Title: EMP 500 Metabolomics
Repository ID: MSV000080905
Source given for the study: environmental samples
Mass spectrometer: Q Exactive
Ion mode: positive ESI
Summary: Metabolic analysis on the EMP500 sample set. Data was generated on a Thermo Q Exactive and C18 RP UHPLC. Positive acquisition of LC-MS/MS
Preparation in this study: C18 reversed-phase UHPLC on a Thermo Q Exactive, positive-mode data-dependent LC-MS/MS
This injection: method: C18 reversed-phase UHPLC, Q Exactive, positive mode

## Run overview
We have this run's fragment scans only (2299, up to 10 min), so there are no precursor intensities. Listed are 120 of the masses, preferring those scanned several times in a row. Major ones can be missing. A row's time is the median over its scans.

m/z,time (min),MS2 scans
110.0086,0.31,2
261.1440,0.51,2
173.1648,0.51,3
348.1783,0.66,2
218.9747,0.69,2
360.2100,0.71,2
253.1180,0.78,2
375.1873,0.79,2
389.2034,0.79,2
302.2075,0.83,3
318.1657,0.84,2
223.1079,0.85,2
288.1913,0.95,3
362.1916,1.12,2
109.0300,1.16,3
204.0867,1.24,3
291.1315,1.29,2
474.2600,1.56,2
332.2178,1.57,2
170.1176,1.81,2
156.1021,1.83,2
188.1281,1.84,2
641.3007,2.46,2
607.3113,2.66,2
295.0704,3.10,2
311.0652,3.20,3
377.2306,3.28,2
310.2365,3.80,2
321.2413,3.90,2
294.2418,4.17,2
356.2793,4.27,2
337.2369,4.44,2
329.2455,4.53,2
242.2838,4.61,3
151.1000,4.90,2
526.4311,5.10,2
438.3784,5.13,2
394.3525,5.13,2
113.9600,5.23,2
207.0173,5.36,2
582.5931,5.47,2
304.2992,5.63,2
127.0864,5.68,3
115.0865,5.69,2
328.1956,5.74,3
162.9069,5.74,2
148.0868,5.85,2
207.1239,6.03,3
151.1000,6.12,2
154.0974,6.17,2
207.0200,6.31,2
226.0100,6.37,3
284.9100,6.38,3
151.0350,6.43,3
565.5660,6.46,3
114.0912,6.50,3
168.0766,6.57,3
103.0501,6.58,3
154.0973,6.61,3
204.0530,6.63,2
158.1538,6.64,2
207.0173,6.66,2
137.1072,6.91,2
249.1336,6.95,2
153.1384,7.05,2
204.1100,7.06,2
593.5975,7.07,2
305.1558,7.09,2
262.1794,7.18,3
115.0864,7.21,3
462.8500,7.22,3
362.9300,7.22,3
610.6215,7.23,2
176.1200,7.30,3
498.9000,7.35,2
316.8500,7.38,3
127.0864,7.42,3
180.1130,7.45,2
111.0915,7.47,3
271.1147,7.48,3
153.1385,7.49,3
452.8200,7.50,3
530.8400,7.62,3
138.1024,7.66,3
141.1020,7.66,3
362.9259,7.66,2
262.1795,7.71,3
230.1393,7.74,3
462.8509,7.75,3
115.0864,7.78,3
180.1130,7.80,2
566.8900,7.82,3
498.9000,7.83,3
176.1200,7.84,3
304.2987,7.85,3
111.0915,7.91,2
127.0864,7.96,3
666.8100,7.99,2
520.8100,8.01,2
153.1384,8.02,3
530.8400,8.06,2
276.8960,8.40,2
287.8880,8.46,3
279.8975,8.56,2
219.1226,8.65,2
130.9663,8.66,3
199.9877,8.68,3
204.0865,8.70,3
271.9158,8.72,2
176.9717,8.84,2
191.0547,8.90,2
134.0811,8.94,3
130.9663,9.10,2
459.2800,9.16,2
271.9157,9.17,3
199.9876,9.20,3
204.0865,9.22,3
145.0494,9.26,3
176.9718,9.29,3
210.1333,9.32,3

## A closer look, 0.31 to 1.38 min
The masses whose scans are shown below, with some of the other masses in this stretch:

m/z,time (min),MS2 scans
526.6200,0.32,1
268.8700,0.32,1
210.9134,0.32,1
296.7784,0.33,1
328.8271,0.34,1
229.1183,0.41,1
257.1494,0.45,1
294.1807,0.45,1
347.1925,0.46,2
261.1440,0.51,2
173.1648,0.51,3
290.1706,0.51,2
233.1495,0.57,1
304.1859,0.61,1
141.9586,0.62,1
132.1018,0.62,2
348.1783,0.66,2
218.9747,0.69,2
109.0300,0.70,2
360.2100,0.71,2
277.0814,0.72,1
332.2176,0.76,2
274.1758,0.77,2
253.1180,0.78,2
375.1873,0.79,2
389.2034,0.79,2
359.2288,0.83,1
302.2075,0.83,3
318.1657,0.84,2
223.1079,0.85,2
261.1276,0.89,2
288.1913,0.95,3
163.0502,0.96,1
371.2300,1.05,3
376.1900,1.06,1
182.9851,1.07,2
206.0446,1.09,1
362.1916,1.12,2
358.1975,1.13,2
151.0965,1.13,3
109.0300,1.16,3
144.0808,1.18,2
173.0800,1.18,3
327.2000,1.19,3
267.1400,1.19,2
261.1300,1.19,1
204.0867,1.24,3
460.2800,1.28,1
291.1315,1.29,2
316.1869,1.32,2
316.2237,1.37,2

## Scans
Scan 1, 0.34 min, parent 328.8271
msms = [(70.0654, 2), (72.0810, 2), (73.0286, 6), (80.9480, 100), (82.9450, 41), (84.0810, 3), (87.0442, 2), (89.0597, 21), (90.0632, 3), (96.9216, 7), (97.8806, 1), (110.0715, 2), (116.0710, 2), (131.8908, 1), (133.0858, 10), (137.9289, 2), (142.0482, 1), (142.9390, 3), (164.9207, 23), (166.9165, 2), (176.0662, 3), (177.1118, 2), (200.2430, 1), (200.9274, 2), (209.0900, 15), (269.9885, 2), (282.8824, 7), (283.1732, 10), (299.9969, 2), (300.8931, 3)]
Fragments with one fitting formula: 89.0597 C4H9O2+, 73.0286 C3H5O2+. Often a marker: 89.0597 (polyethylene glycol unit); isomers are possible.

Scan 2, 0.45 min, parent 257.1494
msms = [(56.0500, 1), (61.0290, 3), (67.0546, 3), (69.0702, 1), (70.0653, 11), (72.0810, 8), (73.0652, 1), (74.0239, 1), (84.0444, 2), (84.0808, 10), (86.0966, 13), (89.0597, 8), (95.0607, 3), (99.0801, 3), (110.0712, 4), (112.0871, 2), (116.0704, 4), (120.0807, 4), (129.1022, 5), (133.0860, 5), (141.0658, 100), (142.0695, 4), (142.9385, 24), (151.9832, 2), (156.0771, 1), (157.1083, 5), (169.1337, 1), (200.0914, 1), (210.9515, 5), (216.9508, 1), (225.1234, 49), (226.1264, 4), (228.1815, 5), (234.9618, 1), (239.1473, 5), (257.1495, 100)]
C12H21N2O4+; most likely C12H20N2O4 as [M+H]+. No structure assigned. A better scan would help confirm this. Confidence 0.72.
Annotated peaks: m/z 70.0653 C4H8N+; m/z 72.0810 C4H10N+; m/z 84.0808 C5H10N+; m/z 86.0966 C5H12N+; m/z 89.0597 C4H9O2+; m/z 129.1022 C6H13N2O+; m/z 133.0860 C6H13O3+; m/z 141.0658 C6H9N2O2+; m/z 225.1234 C11H17N2O3+; m/z 257.1495 precursor

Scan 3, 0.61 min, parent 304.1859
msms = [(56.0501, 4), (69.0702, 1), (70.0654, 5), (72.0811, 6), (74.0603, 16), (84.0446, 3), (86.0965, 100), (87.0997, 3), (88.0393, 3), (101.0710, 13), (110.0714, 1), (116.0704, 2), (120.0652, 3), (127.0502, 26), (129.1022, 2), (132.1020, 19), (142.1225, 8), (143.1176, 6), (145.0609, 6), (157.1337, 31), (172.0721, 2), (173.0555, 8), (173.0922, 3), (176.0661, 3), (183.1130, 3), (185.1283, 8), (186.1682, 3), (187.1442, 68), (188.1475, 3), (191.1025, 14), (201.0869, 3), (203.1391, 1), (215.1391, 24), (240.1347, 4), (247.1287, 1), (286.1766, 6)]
C13H26N3O5+; most likely C13H25N3O5 as [M+H]+. No structure assigned. Confidence 0.97. Likely class: Polypeptides.
Annotated peaks: m/z 56.0501 C3H6N+; m/z 70.0654 C4H8N+; m/z 72.0811 C4H10N+; m/z 74.0603 C3H8NO+; m/z 86.0965 C5H12N+; m/z 101.0710 C4H9N2O+; m/z 127.0502 C5H7N2O2+; m/z 132.1020 C6H14NO2+; m/z 142.1225 C8H16NO+; m/z 143.1176 C7H15N2O+; m/z 145.0609 C5H9N2O3+; m/z 157.1337 C8H17N2O+; m/z 173.0555 C6H9N2O4+; m/z 185.1283 C9H17N2O2+; m/z 187.1442 C9H19N2O2+; m/z 191.1025 C7H15N2O4+; m/z 215.1391 C10H19N2O3+; m/z 286.1766 C13H24N3O4+
Structure candidates for C13H25N3O5 [M+H]+, most likely first: Ile-Ala-Thr, CCC(C)C(N)C(=O)NC(C)C(=O)NC(C(=O)O)C(C)O, p=23%; Ile-Thr-Ala, CCC(C)C(N)C(=O)NC(C(=O)NC(C)C(=O)O)C(C)O, p=4%; something else, p=73%

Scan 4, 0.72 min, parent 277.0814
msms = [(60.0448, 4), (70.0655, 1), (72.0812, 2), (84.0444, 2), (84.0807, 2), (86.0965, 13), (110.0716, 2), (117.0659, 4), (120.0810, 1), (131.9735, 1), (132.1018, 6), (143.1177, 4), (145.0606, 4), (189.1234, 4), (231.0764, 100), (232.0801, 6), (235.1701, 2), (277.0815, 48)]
Tentative composition C13H13N2O5+. Confidence 0.66.
Annotated peaks: m/z 60.0448 C2H6NO+; m/z 231.0764 C12H11N2O3+; m/z 277.0815 precursor

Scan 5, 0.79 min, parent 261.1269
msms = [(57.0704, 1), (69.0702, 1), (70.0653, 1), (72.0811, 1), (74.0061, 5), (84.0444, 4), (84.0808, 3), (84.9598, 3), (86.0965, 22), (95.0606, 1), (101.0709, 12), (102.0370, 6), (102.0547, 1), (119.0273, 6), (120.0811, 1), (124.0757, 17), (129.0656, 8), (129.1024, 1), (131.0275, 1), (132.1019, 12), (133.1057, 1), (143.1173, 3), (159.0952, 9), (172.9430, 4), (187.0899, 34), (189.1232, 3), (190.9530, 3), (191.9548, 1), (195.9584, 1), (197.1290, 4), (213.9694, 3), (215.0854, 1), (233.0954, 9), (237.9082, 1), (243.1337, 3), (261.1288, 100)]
Precursor loses C2H4 to 233.0954. Fragments with one fitting formula: 132.1019 C6H14NO2+, 129.0656 C5H9N2O2+, 124.0757 C7H10NO+, 101.0709 C4H9N2O+, 86.0965 C5H12N+, 84.0808 C5H10N+, 84.0444 C4H6NO+. Often a marker: 86.0965 (leucine or isoleucine immonium); isomers are possible. Tentative formulas, best first: C11H21N2O3S+ 0.39.

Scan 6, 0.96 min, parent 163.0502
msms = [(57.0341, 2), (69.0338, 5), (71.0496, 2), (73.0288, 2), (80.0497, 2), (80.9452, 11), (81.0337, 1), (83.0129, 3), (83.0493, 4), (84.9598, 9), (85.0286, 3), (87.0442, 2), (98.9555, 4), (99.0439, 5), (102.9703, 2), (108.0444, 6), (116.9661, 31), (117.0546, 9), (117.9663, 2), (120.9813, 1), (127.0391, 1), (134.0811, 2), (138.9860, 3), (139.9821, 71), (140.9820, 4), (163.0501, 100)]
Fragments with one fitting formula: 108.0444 C6H6NO+, 83.0493 C5H7O+, 69.0338 C4H5O+.

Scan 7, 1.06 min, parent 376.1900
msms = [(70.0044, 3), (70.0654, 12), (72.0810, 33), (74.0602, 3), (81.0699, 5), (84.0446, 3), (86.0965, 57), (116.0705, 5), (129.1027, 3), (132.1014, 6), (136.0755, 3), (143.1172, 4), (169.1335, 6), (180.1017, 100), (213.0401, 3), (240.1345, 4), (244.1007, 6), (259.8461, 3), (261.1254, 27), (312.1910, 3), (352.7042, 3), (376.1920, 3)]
C16H30N3O5S+; most likely C16H29N3O5S as [M+H]+. No structure assigned. A better scan would help confirm this. Confidence 0.70.
Annotated peaks: m/z 70.0654 C4H8N+; m/z 72.0810 C4H10N+; m/z 81.0699 C6H9+; m/z 86.0965 C5H12N+; m/z 116.0705 C5H10NO2+; m/z 132.1014 C6H14NO2+; m/z 143.1172 C7H15N2O+; m/z 169.1335 C9H17N2O+; m/z 180.1017 C10H14NO2+; m/z 240.1345 C11H18N3O3+; m/z 244.1007 C11H18NO3S+; m/z 261.1254 C11H21N2O3S+; m/z 376.1920 precursor

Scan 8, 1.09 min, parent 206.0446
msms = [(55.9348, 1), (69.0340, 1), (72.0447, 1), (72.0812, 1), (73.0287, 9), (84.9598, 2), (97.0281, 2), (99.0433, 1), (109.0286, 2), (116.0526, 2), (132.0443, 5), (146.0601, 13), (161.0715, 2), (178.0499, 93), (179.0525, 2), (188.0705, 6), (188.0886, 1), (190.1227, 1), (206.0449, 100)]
Likely xanthurenic acid, O=C(O)c1cc(O)c2cccc(O)c2n1 (C10H7NO4, [M+H]+). Confidence 0.72. Likely class: Quinolines and derivatives.
Annotated peaks: m/z 132.0443 C8H6NO+; m/z 178.0499 C9H8NO3+; m/z 206.0449 precursor
Structure candidates for C10H7NO4 [M+H]+, most likely first: xanthurenic acid, O=C(O)c1cc(O)c2cccc(O)c2n1, p=72%; something else, p=28%

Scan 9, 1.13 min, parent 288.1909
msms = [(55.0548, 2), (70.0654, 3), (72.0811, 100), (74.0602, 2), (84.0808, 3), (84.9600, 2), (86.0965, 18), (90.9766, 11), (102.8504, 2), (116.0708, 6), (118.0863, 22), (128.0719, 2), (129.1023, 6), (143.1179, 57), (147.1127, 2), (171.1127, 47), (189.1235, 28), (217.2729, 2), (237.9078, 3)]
Tentatively Val-Ala-Val, CC(NC(=O)C(N)C(C)C)C(=O)NC(C(=O)O)C(C)C or a related isomer (C13H25N3O4, [M+H]+). Confidence 0.52. Likely class: Polypeptides.
Annotated peaks: m/z 72.0811 C4H10N+; m/z 86.0965 C5H12N+; m/z 116.0708 C5H10NO2+; m/z 118.0863 C5H12NO2+; m/z 129.1023 C6H13N2O+; m/z 143.1179 C7H15N2O+; m/z 171.1127 C8H15N2O2+; m/z 189.1235 C8H17N2O3+

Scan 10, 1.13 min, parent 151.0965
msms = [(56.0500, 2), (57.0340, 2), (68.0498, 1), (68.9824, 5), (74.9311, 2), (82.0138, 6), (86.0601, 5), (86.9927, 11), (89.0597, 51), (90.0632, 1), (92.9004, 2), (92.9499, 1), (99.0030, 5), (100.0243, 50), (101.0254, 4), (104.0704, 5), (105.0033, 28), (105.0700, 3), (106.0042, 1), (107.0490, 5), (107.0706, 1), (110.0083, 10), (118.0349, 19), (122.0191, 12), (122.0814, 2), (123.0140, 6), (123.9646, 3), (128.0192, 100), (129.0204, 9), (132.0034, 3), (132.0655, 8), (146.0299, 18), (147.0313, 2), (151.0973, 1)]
C6H15O4+; most likely C6H14O4 as [M+H]+. No structure assigned. Much of the strong signal is not assigned to this ion.

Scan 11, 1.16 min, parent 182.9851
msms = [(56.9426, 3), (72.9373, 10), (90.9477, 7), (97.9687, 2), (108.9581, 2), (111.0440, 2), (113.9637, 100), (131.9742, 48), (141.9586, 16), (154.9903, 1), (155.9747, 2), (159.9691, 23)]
Reads as inorganic or metal-containing ion. Confidence 0.80.

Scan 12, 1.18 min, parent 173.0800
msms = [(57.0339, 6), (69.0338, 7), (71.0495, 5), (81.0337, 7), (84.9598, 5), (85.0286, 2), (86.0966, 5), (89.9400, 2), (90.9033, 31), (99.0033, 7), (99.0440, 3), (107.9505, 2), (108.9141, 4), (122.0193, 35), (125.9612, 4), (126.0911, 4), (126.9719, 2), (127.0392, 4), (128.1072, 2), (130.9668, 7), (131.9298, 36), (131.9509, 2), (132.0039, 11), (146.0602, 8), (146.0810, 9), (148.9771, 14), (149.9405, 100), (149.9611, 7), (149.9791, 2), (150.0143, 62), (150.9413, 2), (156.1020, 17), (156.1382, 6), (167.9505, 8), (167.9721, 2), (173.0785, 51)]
Fragments with one fitting formula: 81.0337 C5H5O+, 69.0338 C4H5O+, 57.0339 C3H5O+.

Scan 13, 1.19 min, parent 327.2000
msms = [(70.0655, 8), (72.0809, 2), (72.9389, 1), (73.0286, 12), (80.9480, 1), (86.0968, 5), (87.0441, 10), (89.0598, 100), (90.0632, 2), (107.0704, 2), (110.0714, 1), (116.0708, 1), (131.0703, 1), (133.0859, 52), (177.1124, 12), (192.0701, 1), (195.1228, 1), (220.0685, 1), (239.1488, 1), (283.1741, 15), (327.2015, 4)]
Likely heptaethylene glycol, OCCOCCOCCOCCOCCOCCOCCO (C14H30O8, [M+H]+). Confidence 0.73. Likely class: Organooxygen compounds.
Annotated peaks: m/z 73.0286 C3H5O2+; m/z 87.0441 C4H7O2+; m/z 89.0598 C4H9O2+ from *CCOCCO; m/z 133.0859 C6H13O3+ from *CCOCCOCCO; m/z 177.1124 C8H17O4+ from *CCOCCOCCOCCO; m/z 283.1741 C12H27O7+; m/z 327.2015 precursor
Structure candidates for C14H30O8 [M+H]+, most likely first: heptaethylene glycol, OCCOCCOCCOCCOCCOCCOCCO, p=73%; something else, p=27%

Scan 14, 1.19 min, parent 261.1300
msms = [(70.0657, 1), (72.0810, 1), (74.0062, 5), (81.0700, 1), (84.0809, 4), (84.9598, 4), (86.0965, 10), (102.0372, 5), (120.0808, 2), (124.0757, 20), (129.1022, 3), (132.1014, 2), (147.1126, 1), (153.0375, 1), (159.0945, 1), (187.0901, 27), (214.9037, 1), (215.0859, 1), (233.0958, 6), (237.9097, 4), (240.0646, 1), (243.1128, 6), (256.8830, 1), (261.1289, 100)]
No annotation.

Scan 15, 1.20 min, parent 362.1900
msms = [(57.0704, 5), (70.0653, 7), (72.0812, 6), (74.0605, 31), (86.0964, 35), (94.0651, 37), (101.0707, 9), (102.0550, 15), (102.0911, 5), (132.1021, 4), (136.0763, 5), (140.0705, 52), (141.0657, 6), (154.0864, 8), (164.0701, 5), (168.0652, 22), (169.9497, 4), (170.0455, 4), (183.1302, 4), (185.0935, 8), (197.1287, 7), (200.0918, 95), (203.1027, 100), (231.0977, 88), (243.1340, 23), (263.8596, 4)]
Tentative composition C15H28N3O7+. A better scan would help confirm this. Confidence 0.60.
Annotated peaks: m/z 57.0704 C4H9+; m/z 70.0653 C4H8N+; m/z 72.0812 C4H10N+; m/z 74.0605 C3H8NO+; m/z 86.0964 C5H12N+; m/z 94.0651 C6H8N+; m/z 101.0707 C4H9N2O+; m/z 102.0550 C4H8NO2+; m/z 102.0911 C5H12NO+; m/z 136.0763 C8H10NO+; m/z 140.0705 C7H10NO2+; m/z 141.0657 C6H9N2O2+; m/z 154.0864 C8H12NO2+; m/z 164.0701 C9H10NO2+; m/z 168.0652 C8H10NO3+; m/z 170.0455 C7H8NO4+; m/z 197.1287 C10H17N2O2+; m/z 200.0918 C9H14NO4+; m/z 203.1027 C8H15N2O4+; m/z 231.0977 C9H15N2O5+; m/z 243.1340 C11H19N2O4+

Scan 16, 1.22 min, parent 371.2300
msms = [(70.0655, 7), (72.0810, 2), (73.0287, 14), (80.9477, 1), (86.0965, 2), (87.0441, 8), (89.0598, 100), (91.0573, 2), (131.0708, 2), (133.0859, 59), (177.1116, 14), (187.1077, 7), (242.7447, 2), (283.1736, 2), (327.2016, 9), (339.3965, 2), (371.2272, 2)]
Likely Octaethylene glycol, OCCOCCOCCOCCOCCOCCOCCOCCO or a close isomer (C16H34O9, [M+H]+). Confidence 0.77.
Annotated peaks: m/z 73.0287 C3H5O2+; m/z 87.0441 C4H7O2+; m/z 89.0598 C4H9O2+; m/z 133.0859 C6H13O3+; m/z 177.1116 C8H17O4+; m/z 327.2016 C14H31O8+; m/z 371.2272 precursor
Structure candidates for C16H34O9 [M+H]+, most likely first: Octaethylene glycol, OCCOCCOCCOCCOCCOCCOCCOCCO, p=46%; something else, p=54%

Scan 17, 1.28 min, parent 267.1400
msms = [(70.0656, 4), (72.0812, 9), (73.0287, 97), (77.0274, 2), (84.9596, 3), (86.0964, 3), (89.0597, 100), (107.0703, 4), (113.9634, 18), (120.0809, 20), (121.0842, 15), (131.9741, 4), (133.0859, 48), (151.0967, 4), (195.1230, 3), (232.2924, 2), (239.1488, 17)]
Fragments with one fitting formula: 89.0597 C4H9O2+, 73.0287 C3H5O2+. Often a marker: 89.0597 (polyethylene glycol unit); isomers are possible.

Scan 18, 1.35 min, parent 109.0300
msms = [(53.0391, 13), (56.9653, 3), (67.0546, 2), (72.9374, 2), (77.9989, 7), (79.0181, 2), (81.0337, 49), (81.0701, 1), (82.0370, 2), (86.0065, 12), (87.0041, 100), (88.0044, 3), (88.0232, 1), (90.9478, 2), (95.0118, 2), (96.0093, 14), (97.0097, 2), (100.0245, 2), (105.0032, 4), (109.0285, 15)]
C6H5O2+; most likely C6H4O2 as [M+H]+. No structure assigned. Much of the strong signal is not assigned to this ion.

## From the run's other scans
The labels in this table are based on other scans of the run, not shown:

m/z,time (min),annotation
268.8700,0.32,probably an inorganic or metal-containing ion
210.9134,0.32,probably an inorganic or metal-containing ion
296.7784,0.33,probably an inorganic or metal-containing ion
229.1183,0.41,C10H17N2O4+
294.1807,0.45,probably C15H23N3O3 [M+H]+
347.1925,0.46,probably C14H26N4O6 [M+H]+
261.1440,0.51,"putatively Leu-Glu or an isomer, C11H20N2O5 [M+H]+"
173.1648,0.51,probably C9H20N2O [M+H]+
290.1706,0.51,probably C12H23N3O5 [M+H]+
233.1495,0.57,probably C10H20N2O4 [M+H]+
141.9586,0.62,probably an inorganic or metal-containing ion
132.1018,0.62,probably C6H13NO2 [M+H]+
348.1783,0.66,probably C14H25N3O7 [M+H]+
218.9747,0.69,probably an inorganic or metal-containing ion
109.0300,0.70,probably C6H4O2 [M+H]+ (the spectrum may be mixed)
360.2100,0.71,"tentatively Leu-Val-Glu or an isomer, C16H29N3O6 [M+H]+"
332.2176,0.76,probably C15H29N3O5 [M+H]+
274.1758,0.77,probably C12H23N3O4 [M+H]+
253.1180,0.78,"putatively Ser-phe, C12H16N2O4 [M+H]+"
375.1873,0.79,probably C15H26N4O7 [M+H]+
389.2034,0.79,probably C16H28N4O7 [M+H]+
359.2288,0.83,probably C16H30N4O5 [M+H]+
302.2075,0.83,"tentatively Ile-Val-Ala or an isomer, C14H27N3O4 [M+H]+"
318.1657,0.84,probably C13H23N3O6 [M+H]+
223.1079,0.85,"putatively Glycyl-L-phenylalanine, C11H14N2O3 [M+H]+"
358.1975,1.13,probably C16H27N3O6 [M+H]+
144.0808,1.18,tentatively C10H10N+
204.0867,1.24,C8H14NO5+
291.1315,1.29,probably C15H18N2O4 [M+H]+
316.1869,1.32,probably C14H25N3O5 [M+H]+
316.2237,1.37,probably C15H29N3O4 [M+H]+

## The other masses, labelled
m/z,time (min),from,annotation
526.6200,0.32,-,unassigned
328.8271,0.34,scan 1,unassigned
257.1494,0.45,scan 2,probably C12H20N2O4 [M+H]+
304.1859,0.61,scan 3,probably C13H25N3O5 [M+H]+
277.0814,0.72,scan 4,tentatively C13H13N2O5+
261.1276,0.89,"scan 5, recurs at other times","unassigned (perhaps background, or a peak's tail)"
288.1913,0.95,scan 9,"tentatively Val-Ala-Val or an isomer, C13H25N3O4 [M+H]+"
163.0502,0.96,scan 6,unassigned
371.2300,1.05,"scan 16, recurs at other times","likely Octaethylene glycol or an isomer, C16H34O9 [M+H]+, usually a lab contaminant (perhaps background, or a peak's tail)"
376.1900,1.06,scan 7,probably C16H29N3O5S [M+H]+
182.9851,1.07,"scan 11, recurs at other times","probably an inorganic or metal-containing ion (perhaps background, or a peak's tail)"
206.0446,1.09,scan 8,"likely xanthurenic acid, C10H7NO4 [M+H]+"
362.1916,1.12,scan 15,tentatively C15H28N3O7+
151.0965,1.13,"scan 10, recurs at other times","probably C6H14O4 [M+H]+ (the spectrum may be mixed) (perhaps background, or a peak's tail)"
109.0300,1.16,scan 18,probably C6H4O2 [M+H]+ (the spectrum may be mixed)
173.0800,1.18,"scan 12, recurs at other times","unassigned (perhaps background, or a peak's tail)"
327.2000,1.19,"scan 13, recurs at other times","likely heptaethylene glycol, C14H30O8 [M+H]+, usually a lab contaminant (perhaps background, or a peak's tail)"
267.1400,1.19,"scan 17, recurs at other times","unassigned (perhaps background, or a peak's tail)"
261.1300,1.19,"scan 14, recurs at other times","unassigned (perhaps background, or a peak's tail)"
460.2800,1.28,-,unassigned